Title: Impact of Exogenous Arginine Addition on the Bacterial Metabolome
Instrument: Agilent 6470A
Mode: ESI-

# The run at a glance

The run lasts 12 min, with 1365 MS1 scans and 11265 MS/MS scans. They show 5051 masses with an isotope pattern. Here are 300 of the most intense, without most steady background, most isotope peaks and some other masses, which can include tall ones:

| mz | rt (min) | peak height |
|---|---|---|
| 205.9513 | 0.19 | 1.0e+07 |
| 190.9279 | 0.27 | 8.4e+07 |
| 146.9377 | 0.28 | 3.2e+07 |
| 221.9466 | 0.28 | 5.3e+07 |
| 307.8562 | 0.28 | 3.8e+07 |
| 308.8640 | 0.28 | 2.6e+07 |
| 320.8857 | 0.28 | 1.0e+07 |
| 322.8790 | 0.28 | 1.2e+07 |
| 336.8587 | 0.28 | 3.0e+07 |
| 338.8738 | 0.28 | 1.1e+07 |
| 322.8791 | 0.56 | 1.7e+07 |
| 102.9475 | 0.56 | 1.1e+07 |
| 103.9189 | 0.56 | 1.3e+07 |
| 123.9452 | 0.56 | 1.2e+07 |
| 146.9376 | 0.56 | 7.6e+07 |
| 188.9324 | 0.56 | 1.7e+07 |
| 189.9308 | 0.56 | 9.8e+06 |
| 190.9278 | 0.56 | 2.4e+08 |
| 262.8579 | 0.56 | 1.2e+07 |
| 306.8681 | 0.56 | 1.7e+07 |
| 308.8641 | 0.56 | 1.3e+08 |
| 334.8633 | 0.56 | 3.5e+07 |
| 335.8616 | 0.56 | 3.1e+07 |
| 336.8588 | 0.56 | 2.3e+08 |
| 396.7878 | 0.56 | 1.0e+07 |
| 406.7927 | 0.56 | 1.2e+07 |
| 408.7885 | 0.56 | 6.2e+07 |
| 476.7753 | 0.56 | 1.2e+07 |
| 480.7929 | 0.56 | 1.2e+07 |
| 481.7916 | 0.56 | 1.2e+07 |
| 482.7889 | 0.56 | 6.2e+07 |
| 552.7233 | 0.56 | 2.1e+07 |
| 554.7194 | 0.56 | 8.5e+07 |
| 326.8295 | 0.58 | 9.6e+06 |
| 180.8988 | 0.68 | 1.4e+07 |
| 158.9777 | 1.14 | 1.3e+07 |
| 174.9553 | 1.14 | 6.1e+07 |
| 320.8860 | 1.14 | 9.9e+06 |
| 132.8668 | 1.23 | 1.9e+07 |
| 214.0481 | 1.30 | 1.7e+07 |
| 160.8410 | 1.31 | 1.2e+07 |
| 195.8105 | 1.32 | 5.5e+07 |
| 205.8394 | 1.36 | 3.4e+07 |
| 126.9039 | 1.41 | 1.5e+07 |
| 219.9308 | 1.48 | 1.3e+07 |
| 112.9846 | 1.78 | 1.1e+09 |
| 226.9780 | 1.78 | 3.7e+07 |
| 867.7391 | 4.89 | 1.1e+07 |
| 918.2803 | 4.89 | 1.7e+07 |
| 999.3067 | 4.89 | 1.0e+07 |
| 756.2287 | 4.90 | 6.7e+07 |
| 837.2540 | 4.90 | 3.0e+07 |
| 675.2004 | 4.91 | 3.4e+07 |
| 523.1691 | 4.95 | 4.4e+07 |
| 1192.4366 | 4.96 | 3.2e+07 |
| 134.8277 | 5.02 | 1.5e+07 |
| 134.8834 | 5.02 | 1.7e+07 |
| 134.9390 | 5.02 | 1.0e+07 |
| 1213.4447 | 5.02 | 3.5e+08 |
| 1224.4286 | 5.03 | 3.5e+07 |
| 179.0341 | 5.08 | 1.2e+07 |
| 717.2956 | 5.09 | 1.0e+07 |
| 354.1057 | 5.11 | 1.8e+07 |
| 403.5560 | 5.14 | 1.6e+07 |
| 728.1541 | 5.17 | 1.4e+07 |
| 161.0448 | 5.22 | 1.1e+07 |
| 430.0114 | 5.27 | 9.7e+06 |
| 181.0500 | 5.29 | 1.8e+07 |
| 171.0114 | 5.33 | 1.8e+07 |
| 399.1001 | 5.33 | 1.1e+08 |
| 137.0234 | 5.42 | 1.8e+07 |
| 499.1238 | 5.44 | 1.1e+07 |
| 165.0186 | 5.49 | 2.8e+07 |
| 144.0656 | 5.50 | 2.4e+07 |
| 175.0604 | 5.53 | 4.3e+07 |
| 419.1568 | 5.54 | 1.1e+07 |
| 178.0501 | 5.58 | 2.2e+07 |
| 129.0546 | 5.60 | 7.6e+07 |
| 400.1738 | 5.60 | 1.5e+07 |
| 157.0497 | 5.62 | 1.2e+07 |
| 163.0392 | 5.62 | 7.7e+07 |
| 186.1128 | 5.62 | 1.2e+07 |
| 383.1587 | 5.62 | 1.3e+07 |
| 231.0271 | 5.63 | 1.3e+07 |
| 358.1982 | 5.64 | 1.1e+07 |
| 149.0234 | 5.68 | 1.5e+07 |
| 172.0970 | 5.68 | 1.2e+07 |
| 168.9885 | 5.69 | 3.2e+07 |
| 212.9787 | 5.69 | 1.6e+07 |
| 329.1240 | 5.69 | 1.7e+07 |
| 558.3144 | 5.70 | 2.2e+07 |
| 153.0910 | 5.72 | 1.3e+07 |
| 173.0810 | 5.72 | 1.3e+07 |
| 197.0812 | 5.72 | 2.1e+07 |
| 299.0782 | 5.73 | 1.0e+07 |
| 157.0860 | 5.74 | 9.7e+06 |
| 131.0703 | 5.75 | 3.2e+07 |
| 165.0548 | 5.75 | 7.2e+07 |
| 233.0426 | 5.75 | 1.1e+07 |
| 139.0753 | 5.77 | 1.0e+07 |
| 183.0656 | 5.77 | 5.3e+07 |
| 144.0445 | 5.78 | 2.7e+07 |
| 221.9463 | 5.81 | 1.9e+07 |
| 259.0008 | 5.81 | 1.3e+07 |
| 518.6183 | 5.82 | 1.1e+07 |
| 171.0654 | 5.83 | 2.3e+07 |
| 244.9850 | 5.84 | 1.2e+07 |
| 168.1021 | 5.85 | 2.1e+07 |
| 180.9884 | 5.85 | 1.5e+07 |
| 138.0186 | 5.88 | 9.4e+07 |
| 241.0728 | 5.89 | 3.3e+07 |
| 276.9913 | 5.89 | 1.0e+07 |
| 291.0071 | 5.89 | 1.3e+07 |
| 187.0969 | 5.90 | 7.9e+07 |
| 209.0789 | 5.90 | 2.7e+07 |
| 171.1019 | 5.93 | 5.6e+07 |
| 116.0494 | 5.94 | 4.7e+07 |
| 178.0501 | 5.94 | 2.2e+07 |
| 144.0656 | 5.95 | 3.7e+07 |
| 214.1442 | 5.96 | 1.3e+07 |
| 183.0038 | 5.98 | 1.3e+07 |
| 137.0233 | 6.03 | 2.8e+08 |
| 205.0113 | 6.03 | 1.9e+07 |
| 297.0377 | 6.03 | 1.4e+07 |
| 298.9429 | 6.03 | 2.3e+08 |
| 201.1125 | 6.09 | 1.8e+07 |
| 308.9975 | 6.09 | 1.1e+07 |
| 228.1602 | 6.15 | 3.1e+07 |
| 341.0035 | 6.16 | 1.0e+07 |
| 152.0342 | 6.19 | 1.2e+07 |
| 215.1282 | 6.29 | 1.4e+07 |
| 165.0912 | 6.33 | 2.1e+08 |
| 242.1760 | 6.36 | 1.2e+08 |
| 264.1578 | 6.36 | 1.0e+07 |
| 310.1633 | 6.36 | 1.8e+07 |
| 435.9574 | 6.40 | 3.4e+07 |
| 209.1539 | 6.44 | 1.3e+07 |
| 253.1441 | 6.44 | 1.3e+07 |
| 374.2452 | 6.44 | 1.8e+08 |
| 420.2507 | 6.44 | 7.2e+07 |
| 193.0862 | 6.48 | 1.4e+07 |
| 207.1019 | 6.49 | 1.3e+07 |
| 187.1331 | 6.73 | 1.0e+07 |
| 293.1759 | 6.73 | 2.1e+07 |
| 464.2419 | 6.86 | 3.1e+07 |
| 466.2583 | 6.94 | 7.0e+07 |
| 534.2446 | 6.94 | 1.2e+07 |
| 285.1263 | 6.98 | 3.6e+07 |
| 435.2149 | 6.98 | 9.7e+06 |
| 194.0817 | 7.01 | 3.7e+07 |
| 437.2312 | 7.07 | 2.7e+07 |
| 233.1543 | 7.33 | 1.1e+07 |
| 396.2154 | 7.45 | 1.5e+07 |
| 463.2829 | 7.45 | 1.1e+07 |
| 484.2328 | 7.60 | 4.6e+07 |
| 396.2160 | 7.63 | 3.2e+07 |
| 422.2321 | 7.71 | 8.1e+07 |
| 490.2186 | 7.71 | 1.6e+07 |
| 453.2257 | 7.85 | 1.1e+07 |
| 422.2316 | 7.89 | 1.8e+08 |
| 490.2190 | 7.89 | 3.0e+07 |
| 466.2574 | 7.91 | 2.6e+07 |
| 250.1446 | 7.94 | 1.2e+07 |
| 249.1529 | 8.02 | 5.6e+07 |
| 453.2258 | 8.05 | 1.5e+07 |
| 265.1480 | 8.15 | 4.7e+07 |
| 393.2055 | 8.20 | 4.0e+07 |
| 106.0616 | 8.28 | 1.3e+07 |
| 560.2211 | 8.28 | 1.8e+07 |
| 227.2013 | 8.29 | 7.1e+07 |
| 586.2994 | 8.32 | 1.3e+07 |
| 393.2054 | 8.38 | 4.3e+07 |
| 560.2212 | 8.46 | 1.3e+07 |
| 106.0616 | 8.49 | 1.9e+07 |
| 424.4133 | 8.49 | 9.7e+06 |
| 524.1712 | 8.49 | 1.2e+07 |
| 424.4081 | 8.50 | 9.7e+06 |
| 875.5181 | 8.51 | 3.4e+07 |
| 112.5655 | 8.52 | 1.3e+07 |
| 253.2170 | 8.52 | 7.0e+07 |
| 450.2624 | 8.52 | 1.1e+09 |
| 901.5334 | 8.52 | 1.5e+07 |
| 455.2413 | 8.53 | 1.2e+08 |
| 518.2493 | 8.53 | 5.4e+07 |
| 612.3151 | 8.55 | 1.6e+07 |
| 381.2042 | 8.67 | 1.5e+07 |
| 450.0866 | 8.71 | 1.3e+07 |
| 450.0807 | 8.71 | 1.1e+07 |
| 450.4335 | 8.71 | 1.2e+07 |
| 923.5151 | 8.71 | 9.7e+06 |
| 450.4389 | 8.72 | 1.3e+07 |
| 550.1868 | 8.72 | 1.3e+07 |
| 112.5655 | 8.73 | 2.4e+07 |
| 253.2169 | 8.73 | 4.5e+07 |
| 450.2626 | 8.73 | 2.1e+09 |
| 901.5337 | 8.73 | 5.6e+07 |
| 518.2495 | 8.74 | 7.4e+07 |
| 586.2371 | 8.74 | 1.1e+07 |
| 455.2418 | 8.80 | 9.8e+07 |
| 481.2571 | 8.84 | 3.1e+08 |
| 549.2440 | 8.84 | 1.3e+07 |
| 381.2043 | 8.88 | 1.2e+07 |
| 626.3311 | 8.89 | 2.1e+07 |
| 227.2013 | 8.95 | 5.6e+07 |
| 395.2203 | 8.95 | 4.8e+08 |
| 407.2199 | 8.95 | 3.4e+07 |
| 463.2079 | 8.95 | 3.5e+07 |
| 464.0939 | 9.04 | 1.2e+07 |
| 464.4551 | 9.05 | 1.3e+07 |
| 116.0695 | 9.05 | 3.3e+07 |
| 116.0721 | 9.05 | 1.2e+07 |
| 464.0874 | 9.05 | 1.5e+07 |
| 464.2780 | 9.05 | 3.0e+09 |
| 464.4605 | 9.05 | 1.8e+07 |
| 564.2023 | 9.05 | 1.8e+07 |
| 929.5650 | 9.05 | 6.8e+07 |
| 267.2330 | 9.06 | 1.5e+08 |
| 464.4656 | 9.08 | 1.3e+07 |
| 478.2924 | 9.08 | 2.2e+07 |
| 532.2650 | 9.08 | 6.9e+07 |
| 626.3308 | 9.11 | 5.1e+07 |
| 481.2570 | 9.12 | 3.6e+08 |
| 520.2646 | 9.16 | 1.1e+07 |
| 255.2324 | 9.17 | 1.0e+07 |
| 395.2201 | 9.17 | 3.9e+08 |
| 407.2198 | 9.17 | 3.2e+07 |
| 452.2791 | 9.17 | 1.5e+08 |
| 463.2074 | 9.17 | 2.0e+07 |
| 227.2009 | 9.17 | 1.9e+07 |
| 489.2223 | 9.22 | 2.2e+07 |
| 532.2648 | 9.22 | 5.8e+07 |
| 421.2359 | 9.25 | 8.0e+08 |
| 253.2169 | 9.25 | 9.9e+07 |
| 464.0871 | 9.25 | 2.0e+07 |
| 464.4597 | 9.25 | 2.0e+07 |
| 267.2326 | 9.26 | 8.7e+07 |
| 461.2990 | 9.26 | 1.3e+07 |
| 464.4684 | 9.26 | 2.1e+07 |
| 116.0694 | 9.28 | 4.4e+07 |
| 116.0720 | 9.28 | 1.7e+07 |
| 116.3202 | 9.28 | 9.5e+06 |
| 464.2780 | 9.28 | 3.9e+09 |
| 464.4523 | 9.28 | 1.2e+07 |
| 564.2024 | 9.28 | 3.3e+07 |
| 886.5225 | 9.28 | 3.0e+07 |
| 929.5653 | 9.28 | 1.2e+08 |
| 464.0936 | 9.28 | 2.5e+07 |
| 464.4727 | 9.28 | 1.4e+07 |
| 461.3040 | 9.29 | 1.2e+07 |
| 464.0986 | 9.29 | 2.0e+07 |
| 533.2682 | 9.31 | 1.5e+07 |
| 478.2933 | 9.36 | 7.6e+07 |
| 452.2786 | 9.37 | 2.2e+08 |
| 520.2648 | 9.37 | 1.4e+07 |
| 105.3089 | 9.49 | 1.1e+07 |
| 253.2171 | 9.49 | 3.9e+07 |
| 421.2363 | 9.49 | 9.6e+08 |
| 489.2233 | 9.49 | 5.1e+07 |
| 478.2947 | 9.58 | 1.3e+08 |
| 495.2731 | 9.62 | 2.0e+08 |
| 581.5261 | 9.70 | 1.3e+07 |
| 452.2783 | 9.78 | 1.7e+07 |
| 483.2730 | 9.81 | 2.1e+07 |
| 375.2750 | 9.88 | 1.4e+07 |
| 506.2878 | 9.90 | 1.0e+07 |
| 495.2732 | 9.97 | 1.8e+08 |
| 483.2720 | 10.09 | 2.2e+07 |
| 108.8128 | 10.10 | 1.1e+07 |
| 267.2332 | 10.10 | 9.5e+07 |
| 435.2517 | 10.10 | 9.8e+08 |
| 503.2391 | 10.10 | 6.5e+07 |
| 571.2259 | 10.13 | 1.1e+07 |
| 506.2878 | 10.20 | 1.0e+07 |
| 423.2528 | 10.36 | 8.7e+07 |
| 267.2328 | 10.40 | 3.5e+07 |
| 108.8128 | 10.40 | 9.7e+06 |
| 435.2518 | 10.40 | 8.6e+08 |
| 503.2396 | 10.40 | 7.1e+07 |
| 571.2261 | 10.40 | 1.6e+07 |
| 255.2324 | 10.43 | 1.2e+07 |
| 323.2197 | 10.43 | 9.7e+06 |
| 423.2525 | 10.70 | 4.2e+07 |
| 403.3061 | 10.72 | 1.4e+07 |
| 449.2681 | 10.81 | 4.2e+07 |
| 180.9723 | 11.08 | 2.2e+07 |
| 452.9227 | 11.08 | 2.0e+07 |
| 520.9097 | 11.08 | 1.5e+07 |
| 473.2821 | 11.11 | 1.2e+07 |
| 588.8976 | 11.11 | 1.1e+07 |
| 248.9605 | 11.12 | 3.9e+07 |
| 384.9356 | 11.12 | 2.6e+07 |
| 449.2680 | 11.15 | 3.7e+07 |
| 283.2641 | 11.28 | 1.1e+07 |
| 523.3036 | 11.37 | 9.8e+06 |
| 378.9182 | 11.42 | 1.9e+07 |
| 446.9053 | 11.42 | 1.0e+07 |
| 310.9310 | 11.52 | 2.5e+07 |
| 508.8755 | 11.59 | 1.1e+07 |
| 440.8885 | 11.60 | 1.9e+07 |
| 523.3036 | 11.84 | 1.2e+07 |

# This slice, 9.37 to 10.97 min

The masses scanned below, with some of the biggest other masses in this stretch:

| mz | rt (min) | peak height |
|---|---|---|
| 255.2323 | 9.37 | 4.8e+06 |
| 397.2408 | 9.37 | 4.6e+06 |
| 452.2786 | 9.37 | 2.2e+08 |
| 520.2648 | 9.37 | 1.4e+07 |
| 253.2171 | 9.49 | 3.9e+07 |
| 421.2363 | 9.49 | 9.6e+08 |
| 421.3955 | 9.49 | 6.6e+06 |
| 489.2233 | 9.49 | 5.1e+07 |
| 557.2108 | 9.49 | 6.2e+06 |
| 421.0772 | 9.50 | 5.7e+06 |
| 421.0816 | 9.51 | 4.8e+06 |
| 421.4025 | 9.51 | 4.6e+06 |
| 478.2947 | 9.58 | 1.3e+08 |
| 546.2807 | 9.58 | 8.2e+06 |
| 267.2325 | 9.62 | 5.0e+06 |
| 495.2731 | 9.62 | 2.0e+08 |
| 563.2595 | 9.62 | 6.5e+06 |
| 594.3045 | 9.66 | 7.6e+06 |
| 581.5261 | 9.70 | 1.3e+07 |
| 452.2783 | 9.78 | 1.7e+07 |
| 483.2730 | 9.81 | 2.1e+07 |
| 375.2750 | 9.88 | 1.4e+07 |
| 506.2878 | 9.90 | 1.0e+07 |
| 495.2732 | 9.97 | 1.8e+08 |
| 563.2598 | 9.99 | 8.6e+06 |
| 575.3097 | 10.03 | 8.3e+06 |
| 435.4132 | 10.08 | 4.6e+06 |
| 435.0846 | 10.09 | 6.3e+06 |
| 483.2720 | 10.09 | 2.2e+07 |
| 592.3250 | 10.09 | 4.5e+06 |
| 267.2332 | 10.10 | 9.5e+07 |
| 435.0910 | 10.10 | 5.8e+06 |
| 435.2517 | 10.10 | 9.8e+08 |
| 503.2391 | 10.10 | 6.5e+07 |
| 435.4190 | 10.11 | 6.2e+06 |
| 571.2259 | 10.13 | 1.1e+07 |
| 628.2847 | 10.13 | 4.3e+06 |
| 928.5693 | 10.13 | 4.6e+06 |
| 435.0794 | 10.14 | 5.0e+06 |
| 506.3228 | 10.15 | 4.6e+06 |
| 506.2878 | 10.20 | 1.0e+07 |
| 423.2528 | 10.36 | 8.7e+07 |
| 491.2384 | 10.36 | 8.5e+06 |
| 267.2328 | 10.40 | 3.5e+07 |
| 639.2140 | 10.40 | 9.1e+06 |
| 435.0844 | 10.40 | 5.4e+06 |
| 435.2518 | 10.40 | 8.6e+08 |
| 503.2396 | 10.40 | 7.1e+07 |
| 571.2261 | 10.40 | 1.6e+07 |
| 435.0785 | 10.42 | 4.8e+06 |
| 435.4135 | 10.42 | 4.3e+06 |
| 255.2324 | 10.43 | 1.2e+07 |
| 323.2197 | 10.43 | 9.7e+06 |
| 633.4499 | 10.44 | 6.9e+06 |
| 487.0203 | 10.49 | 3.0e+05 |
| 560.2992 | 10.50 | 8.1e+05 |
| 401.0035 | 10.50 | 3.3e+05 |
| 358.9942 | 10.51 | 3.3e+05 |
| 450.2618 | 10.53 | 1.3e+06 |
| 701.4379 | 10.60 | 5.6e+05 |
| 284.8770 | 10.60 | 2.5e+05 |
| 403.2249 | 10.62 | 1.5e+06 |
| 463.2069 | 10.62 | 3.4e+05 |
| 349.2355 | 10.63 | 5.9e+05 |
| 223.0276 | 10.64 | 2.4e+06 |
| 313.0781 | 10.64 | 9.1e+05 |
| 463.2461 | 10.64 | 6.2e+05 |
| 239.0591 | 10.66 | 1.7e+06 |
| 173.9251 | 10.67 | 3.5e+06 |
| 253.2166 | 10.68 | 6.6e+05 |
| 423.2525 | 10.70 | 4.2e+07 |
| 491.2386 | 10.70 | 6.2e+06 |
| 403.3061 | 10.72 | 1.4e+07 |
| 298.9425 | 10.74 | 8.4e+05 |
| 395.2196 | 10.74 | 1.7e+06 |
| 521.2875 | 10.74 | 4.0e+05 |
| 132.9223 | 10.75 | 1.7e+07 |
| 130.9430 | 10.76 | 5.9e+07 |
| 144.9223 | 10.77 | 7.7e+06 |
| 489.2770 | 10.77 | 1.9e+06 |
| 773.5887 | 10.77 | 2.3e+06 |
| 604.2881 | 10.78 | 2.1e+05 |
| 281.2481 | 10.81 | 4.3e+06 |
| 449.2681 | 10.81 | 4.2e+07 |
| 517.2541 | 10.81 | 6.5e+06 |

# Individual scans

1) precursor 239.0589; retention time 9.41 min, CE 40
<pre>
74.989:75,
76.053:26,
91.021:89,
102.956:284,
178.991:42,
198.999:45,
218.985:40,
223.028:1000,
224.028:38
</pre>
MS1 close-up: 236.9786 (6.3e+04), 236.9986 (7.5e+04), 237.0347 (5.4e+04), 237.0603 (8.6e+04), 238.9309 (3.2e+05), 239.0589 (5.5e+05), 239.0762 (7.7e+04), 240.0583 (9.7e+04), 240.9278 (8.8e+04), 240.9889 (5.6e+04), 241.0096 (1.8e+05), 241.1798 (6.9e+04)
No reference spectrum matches. Tentative formulas, best first: C8H15O6S-, score 0.18.

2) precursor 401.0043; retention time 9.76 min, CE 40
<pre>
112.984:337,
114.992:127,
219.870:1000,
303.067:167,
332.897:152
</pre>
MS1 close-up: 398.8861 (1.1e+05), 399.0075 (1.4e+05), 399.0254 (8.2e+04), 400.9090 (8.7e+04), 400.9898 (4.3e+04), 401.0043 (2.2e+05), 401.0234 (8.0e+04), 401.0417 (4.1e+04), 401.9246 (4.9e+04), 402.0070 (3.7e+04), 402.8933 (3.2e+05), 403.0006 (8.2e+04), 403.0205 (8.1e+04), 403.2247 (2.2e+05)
Likely inorganic or metal-containing ion. (p = 0.65) The spectrum may be mixed.

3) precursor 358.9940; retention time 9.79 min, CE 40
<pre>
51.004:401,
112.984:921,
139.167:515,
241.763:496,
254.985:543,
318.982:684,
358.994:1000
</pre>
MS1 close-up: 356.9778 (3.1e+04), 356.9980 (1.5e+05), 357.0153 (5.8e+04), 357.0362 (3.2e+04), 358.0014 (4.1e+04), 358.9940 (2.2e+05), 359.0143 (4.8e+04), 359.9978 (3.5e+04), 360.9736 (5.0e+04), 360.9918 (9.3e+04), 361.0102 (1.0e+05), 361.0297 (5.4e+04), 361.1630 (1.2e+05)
Likely inorganic or metal-containing ion. (p = 0.65)

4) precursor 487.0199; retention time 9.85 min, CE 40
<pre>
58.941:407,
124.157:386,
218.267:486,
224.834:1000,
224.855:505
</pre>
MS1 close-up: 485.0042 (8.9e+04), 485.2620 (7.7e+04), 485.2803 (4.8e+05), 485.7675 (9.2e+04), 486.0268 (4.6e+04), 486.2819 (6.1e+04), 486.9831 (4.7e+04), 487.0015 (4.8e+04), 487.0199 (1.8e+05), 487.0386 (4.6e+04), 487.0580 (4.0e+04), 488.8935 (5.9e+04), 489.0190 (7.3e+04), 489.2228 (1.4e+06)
Likely inorganic or metal-containing ion. (p = 0.65) The spectrum may be mixed.

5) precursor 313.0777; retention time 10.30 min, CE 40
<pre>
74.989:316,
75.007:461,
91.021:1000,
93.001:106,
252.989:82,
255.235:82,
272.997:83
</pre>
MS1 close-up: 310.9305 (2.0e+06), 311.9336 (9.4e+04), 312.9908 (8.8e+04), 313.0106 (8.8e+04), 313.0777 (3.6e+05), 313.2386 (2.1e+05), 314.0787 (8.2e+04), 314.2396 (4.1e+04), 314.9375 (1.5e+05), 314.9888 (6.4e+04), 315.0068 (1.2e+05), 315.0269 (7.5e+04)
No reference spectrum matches. Tentative formulas, best first: C11H21O6S2-, score 0.31. The spectrum may be mixed.

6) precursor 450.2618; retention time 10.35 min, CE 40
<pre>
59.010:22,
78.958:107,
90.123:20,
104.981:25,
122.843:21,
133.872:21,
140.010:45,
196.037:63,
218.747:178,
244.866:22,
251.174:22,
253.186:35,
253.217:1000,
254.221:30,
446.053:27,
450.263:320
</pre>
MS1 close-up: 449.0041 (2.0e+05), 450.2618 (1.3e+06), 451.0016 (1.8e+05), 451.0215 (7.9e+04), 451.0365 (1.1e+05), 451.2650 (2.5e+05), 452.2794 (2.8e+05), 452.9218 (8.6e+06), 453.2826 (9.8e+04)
Lipid: LPE 16:1 (C21H42NO7P, [M-H]-).
Peak formulas, by exact mass: 78.958 O3P-; 140.010 C2H7NO4P-; 196.037 C5H11NO5P-; 253.217 C16H29O2- (loss of C5H12NO5P); 450.263 C21H41NO7P- precursor

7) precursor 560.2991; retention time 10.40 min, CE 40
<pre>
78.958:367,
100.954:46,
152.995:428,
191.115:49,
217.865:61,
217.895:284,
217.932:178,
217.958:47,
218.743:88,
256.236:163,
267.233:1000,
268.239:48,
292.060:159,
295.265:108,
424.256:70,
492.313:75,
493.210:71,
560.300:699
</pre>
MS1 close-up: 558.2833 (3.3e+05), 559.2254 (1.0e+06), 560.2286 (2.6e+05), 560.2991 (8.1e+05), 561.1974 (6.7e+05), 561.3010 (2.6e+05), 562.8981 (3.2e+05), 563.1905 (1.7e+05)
Composition C27H47NO9P-; not identified further. (p = 0.94).
Peak formulas, by exact mass: 78.958 O3P-; 152.995 C3H6O5P-; 267.233 C17H31O2-; 295.265 C19H35O2-; 560.300 C27H47NO9P- precursor

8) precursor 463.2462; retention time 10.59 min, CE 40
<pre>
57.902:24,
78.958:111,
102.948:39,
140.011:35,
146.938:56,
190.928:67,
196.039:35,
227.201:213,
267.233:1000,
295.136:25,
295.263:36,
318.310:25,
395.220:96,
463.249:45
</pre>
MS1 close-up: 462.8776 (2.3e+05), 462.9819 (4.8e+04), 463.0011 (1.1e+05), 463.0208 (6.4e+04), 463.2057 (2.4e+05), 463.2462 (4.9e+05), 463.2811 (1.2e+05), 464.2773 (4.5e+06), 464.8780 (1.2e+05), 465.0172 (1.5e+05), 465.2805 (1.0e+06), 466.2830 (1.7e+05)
A weak lead: PA 19:1, C22H41O8P, [M-H]-. (p = 0.57) The spectrum may be mixed.
Peak formulas, by exact mass: 78.958 O3P-; 227.201 C14H27O2-; 267.233 C17H31O2- (loss of C5H9O6P); 395.220 C18H36O7P- (loss of C4H4O); 463.249 C22H40O8P- precursor

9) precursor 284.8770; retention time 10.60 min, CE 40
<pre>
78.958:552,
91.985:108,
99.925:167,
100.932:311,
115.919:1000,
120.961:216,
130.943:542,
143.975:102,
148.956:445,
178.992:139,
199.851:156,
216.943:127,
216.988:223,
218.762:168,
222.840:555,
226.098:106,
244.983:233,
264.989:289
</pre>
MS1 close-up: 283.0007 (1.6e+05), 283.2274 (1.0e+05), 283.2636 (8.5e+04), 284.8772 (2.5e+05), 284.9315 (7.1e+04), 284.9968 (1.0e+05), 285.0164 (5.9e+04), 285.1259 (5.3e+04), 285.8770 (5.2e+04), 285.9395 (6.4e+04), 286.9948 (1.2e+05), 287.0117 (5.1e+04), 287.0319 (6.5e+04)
Likely inorganic or metal-containing ion. (p = 0.80) The spectrum may be mixed.

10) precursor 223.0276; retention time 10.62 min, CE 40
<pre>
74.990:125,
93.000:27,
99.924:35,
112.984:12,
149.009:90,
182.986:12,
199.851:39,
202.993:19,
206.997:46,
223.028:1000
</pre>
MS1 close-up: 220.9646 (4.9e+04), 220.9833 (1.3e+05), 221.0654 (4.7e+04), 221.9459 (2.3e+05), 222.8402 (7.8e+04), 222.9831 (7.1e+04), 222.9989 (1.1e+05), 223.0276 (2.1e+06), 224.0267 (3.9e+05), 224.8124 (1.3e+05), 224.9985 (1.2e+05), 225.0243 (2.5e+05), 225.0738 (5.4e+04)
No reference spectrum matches. Tentative formulas, best first: C7H11O6S-, score 0.58. If right, neutral C7H12O6S, [M-H]-. If C7H11O6S-: fragment formulas: 206.997 C6H7O6S-, 149.009 C4H5O6-, 93.000 C2H5O2S-, 74.990 C2H3OS-.

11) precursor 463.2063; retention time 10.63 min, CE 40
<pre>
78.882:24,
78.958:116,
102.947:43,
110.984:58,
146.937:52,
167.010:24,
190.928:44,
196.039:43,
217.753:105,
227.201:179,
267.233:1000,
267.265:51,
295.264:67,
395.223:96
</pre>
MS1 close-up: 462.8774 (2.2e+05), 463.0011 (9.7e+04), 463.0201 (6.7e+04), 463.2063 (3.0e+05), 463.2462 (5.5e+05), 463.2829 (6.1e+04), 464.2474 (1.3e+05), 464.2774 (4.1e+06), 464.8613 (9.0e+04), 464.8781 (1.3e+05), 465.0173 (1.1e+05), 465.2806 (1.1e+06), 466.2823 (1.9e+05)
Ion C19H37NaO9P-, likely [M-H+HCOONa]- of C18H37O7P; structure open. This ion alone may not settle the call. (p = 0.73) The spectrum may be mixed.
Peak formulas, by exact mass: 78.958 O3P-; 227.201 C14H27O2-; 267.233 C17H31O2- (loss of C2H6NaO7P)

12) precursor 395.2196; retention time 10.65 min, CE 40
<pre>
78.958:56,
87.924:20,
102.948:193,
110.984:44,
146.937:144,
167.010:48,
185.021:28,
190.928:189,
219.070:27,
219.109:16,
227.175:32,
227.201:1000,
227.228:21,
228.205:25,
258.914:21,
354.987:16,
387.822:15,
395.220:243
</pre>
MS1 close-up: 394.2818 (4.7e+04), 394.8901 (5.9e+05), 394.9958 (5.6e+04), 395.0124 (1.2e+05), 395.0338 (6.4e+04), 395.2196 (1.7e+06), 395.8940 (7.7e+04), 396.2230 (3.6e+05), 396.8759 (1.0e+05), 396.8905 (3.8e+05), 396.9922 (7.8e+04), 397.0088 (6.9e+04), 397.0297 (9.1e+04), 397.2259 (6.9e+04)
Ion formula probably C18H36O7P-. This ion alone may not settle the call. (p = 0.84).
Peak formulas, by exact mass: 78.958 O3P-; 110.984 CH4O4P-; 167.010 C4H8O5P-; 227.201 C14H27O2- (loss of C4H9O5P); 395.220 C18H36O7P- precursor

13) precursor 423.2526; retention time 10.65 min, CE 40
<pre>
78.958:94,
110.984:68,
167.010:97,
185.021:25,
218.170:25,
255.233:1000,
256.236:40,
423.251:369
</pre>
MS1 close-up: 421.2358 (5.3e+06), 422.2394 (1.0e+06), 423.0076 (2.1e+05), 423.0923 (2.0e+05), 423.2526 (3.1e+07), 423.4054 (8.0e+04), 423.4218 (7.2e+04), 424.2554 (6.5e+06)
[M-H]- of C20H41O7P; a weak lead is CCCCCCCCCCCCCCCC(=O)OCC(O)COP(=O)(O)OC or something close to it. (p = 0.56).
Peak formulas, by exact mass: 78.958 O3P-; 110.984 CH4O4P-; 167.010 C4H8O5P-; 255.233 C16H31O2- (loss of C4H9O5P); 423.251 C20H40O7P- precursor

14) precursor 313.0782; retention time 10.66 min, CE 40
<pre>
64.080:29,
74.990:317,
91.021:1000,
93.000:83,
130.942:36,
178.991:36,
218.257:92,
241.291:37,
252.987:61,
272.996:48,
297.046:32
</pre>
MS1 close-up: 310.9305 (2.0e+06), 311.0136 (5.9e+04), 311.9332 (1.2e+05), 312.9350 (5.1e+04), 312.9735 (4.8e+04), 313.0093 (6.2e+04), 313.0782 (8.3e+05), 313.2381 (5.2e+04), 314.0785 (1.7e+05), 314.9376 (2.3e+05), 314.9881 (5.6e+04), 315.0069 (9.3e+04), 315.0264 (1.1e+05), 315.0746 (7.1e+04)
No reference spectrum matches. Tentative formulas, best first: C14H18ClN2O2S-, score 0.22.

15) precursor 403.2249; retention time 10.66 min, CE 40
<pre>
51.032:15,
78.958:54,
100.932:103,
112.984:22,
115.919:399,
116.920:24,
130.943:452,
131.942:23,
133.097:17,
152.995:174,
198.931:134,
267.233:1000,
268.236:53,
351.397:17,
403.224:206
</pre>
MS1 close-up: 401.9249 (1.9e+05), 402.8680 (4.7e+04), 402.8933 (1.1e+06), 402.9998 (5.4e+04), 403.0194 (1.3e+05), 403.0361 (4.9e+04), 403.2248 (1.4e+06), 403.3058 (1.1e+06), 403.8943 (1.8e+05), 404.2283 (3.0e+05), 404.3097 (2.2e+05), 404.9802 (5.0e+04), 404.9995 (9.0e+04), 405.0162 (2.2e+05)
Ion formula probably C20H36O6P-. (p = 0.56) The spectrum may be mixed.
Peak formulas, by exact mass: 78.958 O3P-; 152.995 C3H6O5P-; 267.233 C17H31O2- (loss of C3H5O4P); 403.224 C20H36O6P- precursor
Structure candidates for C20H37O6P [M-H]-, most likely first: CCCCCCC1CC1CCCCCCCC(=O)OCC1COP(=O)(O)O1: 16%; CCCCCCCC=CCCCCCCCC(=O)OCC1COP(=O)(O)O1 (in silico): 9%; other: 75%

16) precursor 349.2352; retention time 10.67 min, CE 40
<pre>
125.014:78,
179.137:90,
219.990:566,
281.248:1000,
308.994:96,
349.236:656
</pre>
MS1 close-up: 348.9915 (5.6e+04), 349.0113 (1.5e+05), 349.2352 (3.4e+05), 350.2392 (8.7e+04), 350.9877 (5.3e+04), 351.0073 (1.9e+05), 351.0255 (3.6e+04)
Ion formula probably C21H33O4-. This scan alone may not settle the call. (p = 0.70)

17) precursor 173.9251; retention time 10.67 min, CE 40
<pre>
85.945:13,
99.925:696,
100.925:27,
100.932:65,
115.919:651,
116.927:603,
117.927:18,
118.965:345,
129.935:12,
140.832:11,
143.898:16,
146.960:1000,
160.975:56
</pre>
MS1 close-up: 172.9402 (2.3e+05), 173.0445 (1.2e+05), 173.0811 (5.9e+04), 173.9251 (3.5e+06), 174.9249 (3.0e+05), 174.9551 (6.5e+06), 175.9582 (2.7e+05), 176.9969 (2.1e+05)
Likely inorganic or metal-containing ion. (p = 0.80)

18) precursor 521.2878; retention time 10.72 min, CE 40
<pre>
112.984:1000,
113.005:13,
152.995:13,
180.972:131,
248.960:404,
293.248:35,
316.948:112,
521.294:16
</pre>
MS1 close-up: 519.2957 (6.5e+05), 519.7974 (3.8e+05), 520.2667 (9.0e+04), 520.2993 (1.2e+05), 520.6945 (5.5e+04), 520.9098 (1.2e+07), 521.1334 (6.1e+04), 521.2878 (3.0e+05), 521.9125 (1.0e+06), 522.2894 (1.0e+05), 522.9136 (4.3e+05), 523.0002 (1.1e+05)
Ion formula probably C25H46O9P-. Much of the strong signal is not assigned to this ion. The spectrum may be mixed.

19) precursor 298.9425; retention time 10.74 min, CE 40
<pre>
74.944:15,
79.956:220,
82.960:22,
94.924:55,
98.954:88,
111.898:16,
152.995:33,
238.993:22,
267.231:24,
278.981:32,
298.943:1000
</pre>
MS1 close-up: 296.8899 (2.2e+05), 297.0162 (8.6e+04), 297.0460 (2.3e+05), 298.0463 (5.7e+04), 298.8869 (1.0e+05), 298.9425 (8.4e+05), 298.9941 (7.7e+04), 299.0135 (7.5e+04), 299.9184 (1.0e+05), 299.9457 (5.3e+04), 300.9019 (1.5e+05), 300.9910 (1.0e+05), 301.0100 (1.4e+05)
Likely inorganic or metal-containing ion. (p = 0.80)

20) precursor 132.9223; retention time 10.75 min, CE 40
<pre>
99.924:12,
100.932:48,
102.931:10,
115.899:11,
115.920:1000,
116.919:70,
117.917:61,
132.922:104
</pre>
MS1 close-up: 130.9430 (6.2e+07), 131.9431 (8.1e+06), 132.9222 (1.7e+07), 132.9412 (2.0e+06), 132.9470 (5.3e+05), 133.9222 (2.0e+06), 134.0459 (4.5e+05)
Likely inorganic or metal-containing ion. This scan alone may not settle the call. (p = 0.73)

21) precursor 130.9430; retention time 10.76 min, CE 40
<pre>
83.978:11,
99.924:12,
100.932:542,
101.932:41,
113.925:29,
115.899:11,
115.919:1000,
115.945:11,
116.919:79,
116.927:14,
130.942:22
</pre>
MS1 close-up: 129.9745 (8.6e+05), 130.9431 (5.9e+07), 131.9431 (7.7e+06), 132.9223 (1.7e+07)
Likely inorganic or metal-containing ion. (p = 0.80)

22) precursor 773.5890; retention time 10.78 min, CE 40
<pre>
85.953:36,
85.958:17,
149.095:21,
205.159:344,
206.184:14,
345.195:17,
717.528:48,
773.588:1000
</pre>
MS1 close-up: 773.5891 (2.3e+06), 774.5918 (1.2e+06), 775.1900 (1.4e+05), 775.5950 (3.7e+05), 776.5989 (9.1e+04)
[M-H]- of C54H78O3; a weak lead is Irganox 1330, Cc1c(Cc2cc(C(C)(C)C)c(O)c(C(C)(C)C)c2)c(C)c(Cc2cc(C(C)(C)C)c(O)c(C(C)(C)C)c2)c(C)c1Cc1cc(C(C)(C)C)c(O)c(C(C)(C)C)c1 or something close to it. This scan alone may not settle the call. (p = 0.67).
Peak formulas, by exact mass: 149.095 C10H13O-; 205.159 C14H21O-; 717.528 C50H69O3- (loss of C4H8); 773.588 C54H77O3- precursor
Structure candidates for C54H78O3 [M-H]-, most likely first: Irganox 1330, Cc1c(Cc2cc(C(C)(C)C)c(O)c(C(C)(C)C)c2)c(C)c(Cc2cc(C(C)(C)C)c(O)c(C(C)(C)C)c2)c(C)c1Cc1cc(C(C)(C)C)c(O)c(C(C)(C)C)c1: 24%; Cc1c(Cc2c(C(C)(C)C)cc(O)cc2C(C)(C)C)c(C)c(Cc2c(C(C)(C)C)cc(O)cc2C(C)(C)C)c(C)c1Cc1c(C(C)(C)C)cc(O)cc1C(C)(C)C: 3%; other: 73%

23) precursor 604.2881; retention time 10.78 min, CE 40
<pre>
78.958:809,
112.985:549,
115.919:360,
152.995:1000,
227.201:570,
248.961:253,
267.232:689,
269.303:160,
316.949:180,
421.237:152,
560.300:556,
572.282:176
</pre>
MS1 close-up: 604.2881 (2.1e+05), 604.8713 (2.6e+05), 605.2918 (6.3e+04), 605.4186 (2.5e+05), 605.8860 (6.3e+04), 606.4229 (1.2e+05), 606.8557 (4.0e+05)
Ion formula probably C28H47NO11P-. The spectrum may be mixed.
Peak formulas, by exact mass: 78.958 O3P-; 152.995 C3H6O5P-; 227.201 C14H27O2-; 267.232 C17H31O2-; 560.300 C27H47NO9P- (loss of CO2)

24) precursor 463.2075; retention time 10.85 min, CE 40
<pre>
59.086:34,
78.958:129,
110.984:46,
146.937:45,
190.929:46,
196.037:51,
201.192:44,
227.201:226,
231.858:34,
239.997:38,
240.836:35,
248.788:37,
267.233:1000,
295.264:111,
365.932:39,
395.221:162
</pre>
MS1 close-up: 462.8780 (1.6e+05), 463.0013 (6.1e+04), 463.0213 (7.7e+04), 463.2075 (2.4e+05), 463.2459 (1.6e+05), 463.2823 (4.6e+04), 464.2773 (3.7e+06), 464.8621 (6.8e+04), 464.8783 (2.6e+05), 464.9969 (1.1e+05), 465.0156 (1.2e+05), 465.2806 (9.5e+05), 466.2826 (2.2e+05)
Ion C19H37NaO9P-, likely [M-H+HCOONa]- of C18H37O7P; structure open. This ion alone may not settle the call. (p = 0.80) The spectrum may be mixed.
Peak formulas, by exact mass: 78.958 O3P-; 227.201 C14H27O2-; 267.233 C17H31O2- (loss of C2H6NaO7P); 395.221 C18H36O7P- (loss of CHNaO2)

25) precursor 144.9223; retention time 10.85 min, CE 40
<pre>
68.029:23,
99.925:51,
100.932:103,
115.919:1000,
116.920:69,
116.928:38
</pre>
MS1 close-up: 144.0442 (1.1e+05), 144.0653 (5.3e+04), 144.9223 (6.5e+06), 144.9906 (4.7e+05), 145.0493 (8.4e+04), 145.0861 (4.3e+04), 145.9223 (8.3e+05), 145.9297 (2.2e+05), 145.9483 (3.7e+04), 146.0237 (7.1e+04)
Likely iron adduct ion: FeC2HO4-. (p = 0.96)

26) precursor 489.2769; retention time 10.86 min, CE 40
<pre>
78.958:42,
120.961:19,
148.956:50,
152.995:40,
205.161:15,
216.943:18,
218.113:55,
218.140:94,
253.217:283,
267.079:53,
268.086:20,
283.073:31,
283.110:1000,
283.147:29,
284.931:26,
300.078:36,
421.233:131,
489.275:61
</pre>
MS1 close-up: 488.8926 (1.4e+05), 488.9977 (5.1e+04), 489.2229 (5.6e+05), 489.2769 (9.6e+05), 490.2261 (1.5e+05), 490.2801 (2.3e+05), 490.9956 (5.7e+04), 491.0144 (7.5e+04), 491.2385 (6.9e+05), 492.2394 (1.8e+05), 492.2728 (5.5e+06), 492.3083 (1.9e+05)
Ion formula probably C28H42O5P-. (p = 0.67).
Peak formulas, by exact mass: 78.958 O3P-; 253.217 C16H29O2-; 283.110 C14H20O4P-; 489.275 C28H42O5P- precursor

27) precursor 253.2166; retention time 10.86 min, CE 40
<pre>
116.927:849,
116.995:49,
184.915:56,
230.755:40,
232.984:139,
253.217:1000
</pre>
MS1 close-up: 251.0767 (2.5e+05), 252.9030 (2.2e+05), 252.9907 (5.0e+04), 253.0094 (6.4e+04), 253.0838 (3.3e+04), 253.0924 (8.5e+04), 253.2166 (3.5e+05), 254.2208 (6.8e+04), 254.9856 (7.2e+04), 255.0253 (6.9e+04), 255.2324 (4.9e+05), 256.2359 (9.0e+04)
Composition C16H29O2-; not identified further. The spectrum may be mixed.

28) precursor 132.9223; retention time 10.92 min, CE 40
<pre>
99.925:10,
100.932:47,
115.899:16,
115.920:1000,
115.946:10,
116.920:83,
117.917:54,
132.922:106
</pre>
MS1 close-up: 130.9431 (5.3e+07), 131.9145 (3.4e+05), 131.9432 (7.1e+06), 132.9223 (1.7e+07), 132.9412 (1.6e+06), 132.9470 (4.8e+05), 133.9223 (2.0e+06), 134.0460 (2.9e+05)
Likely inorganic or metal-containing ion. This scan alone may not settle the call. (p = 0.60)

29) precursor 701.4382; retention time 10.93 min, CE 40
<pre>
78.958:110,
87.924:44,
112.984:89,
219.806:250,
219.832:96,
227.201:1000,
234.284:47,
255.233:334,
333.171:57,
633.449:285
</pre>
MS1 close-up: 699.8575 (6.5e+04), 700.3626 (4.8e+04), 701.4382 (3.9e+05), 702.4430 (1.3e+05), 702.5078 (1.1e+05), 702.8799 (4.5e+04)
Ion formula probably C35H67NaO10P-. This ion alone may not settle the call. (p = 0.67).
Peak formulas, by exact mass: 78.958 O3P-; 112.984 C2H2NaO4-; 227.201 C14H27O2-; 255.233 C16H31O2-

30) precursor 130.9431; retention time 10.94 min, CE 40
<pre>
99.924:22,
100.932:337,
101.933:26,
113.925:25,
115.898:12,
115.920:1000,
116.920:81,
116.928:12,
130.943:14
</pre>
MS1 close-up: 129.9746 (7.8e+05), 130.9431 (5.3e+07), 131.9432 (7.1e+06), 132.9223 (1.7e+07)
Likely inorganic or metal-containing ion. (p = 0.80)

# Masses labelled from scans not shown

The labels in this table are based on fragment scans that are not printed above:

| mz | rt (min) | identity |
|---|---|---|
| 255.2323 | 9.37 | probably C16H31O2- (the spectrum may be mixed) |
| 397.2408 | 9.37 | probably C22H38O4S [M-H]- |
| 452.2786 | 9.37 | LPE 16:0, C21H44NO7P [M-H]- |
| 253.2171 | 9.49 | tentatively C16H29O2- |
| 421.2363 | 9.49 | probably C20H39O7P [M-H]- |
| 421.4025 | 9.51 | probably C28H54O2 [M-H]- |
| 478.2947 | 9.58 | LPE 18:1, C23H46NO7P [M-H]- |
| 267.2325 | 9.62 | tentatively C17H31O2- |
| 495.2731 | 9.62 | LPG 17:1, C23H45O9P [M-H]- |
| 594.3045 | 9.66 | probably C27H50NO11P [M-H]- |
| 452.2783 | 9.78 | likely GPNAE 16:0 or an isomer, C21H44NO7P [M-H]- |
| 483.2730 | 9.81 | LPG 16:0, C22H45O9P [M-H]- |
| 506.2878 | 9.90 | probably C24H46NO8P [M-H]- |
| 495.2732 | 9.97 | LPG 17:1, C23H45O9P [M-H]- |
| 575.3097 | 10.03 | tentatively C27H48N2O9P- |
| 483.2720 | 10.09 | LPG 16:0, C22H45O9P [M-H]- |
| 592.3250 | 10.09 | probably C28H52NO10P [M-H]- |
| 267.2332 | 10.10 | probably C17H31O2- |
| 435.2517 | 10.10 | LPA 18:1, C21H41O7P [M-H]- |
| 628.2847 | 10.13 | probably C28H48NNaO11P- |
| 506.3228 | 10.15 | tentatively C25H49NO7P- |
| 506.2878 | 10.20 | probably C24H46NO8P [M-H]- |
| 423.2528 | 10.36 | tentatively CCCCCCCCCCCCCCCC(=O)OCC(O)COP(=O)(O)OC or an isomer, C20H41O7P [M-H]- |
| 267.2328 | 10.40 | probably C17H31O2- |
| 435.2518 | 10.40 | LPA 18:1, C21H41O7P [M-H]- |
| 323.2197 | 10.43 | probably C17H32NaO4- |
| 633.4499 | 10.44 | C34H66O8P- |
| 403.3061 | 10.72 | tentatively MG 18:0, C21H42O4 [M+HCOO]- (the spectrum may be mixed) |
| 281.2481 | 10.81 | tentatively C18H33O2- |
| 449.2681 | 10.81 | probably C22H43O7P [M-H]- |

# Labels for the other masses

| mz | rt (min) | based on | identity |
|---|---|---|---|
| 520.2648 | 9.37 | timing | probably [M-H+HCOONa]- of the molecule that gives 452.2786 (LPE 16:0) |
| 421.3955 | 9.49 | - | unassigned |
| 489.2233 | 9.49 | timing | probably [M-H+HCOONa]- of the molecule that gives 421.2363 (C20H39O7P) |
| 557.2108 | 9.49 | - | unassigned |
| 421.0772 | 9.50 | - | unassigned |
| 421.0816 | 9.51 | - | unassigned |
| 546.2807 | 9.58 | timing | probably [M-H+HCOONa]- of the molecule that gives 478.2947 (LPE 18:1) |
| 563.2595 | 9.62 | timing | probably [M-H+HCOONa]- of the molecule that gives 495.2731 (LPG 17:1) |
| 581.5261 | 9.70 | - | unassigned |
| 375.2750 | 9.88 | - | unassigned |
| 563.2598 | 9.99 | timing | probably [M-H+HCOONa]- of the molecule that gives 495.2732 (LPG 17:1) |
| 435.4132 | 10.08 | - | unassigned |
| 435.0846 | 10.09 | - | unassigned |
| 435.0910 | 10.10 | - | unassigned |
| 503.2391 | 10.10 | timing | probably [M-H+HCOONa]- of the molecule that gives 435.2517 (LPA 18:1) |
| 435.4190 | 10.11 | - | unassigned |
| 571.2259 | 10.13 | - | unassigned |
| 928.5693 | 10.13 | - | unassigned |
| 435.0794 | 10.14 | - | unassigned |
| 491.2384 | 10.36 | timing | probably [M-H+HCOONa]- of the molecule that gives 423.2528 (tentatively CCCCCCCCCCCCCCCC(=O)OCC(O)COP(=O)(O)OC or an isomer) |
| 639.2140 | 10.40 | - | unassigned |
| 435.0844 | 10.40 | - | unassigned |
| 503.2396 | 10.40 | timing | probably [M-H+HCOONa]- of the molecule that gives 435.2518 (LPA 18:1) |
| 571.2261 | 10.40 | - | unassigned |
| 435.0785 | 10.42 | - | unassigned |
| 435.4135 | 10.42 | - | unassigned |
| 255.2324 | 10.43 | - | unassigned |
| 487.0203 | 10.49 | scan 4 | probably an inorganic or metal-containing ion |
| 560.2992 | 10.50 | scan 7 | C27H47NO9P- |
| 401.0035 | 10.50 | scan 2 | probably an inorganic or metal-containing ion |
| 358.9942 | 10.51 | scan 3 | probably an inorganic or metal-containing ion |
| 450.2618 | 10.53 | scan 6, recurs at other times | LPE 16:1, C21H42NO7P [M-H]- (perhaps background, or a peak's tail) |
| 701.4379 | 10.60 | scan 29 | tentatively C35H67NaO10P- |
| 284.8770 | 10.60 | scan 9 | probably an inorganic or metal-containing ion |
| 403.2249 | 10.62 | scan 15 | tentatively C20H36O6P- (the spectrum may be mixed) |
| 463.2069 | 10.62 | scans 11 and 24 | probably C18H37O7P [M-H+HCOONa]- (the spectrum may be mixed) |
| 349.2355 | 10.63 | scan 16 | tentatively C21H33O4- |
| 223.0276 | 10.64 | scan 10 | unassigned |
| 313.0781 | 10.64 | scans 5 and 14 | unassigned |
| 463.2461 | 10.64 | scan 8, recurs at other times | tentatively PA 19:1, C22H41O8P [M-H]- (the spectrum may be mixed) (perhaps background, or a peak's tail) |
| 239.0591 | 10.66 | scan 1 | unassigned |
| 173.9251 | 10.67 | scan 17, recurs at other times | probably an inorganic or metal-containing ion (perhaps background, or a peak's tail) |
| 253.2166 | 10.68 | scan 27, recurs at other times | probably C16H29O2- (the spectrum may be mixed) (perhaps background, or a peak's tail) |
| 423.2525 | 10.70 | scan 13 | tentatively CCCCCCCCCCCCCCCC(=O)OCC(O)COP(=O)(O)OC or an isomer, C20H41O7P [M-H]- |
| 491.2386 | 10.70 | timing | probably [M-H+HCOONa]- of the molecule that gives 423.2525 (tentatively CCCCCCCCCCCCCCCC(=O)OCC(O)COP(=O)(O)OC or an isomer) |
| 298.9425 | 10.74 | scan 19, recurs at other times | probably an inorganic or metal-containing ion (perhaps background, or a peak's tail) |
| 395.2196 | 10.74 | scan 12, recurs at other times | tentatively C18H36O7P- (perhaps background, or a peak's tail) |
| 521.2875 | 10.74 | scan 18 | tentatively C25H46O9P- (the spectrum may be mixed) |
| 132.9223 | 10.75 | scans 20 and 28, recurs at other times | probably an inorganic or metal-containing ion (perhaps background, or a peak's tail) |
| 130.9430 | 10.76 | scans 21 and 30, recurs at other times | probably an inorganic or metal-containing ion (perhaps background, or a peak's tail) |
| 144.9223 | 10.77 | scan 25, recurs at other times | probably an iron adduct ion (perhaps background, or a peak's tail) |
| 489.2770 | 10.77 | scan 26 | tentatively C28H42O5P- |
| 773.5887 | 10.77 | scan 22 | tentatively Irganox 1330 or an isomer, C54H78O3 [M-H]-, usually a lab contaminant |
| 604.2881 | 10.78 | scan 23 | tentatively C28H47NO11P- (the spectrum may be mixed) |
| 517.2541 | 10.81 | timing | probably [M-H+HCOONa]- of the molecule that gives 449.2681 (C22H43O7P) |

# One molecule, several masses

- At 9.37 min, 2 masses probably come from one molecule, LPE 16:0 (C21H44NO7P): 452.2786 [M-H]- and 520.2648 [M-H+HCOONa]-.
- At 9.49 min, 2 masses probably come from one molecule, C20H39O7P: 421.2363 [M-H]- and 489.2233 [M-H+HCOONa]-.
- At 9.58 min, 2 masses probably come from one molecule, LPE 18:1 (C23H46NO7P): 478.2947 [M-H]- and 546.2807 [M-H+HCOONa]-.
- At 9.62 min, 2 masses probably come from one molecule, LPG 17:1 (C23H45O9P): 495.2731 [M-H]- and 563.2595 [M-H+HCOONa]-.
- At 9.97 min, 2 masses probably come from one molecule, LPG 17:1 (C23H45O9P): 495.2732 [M-H]- and 563.2598 [M-H+HCOONa]-.
- At 10.10 min, 2 masses probably come from one molecule, LPA 18:1 (C21H41O7P): 435.2517 [M-H]- and 503.2391 [M-H+HCOONa]-.
- At 10.36 min, 2 masses probably come from one molecule, tentatively CCCCCCCCCCCCCCCC(=O)OCC(O)COP(=O)(O)OC or an isomer (C20H41O7P): 423.2528 [M-H]- and 491.2384 [M-H+HCOONa]-.
- At 10.40 min, 2 masses probably come from one molecule, LPA 18:1 (C21H41O7P): 435.2518 [M-H]- and 503.2396 [M-H+HCOONa]-.
- At 10.70 min, 2 masses probably come from one molecule, tentatively CCCCCCCCCCCCCCCC(=O)OCC(O)COP(=O)(O)OC or an isomer (C20H41O7P): 423.2525 [M-H]- and 491.2386 [M-H+HCOONa]-.
- At 10.81 min, 2 masses probably come from one molecule, C22H43O7P: 449.2681 [M-H]- and 517.2541 [M-H+HCOONa]-.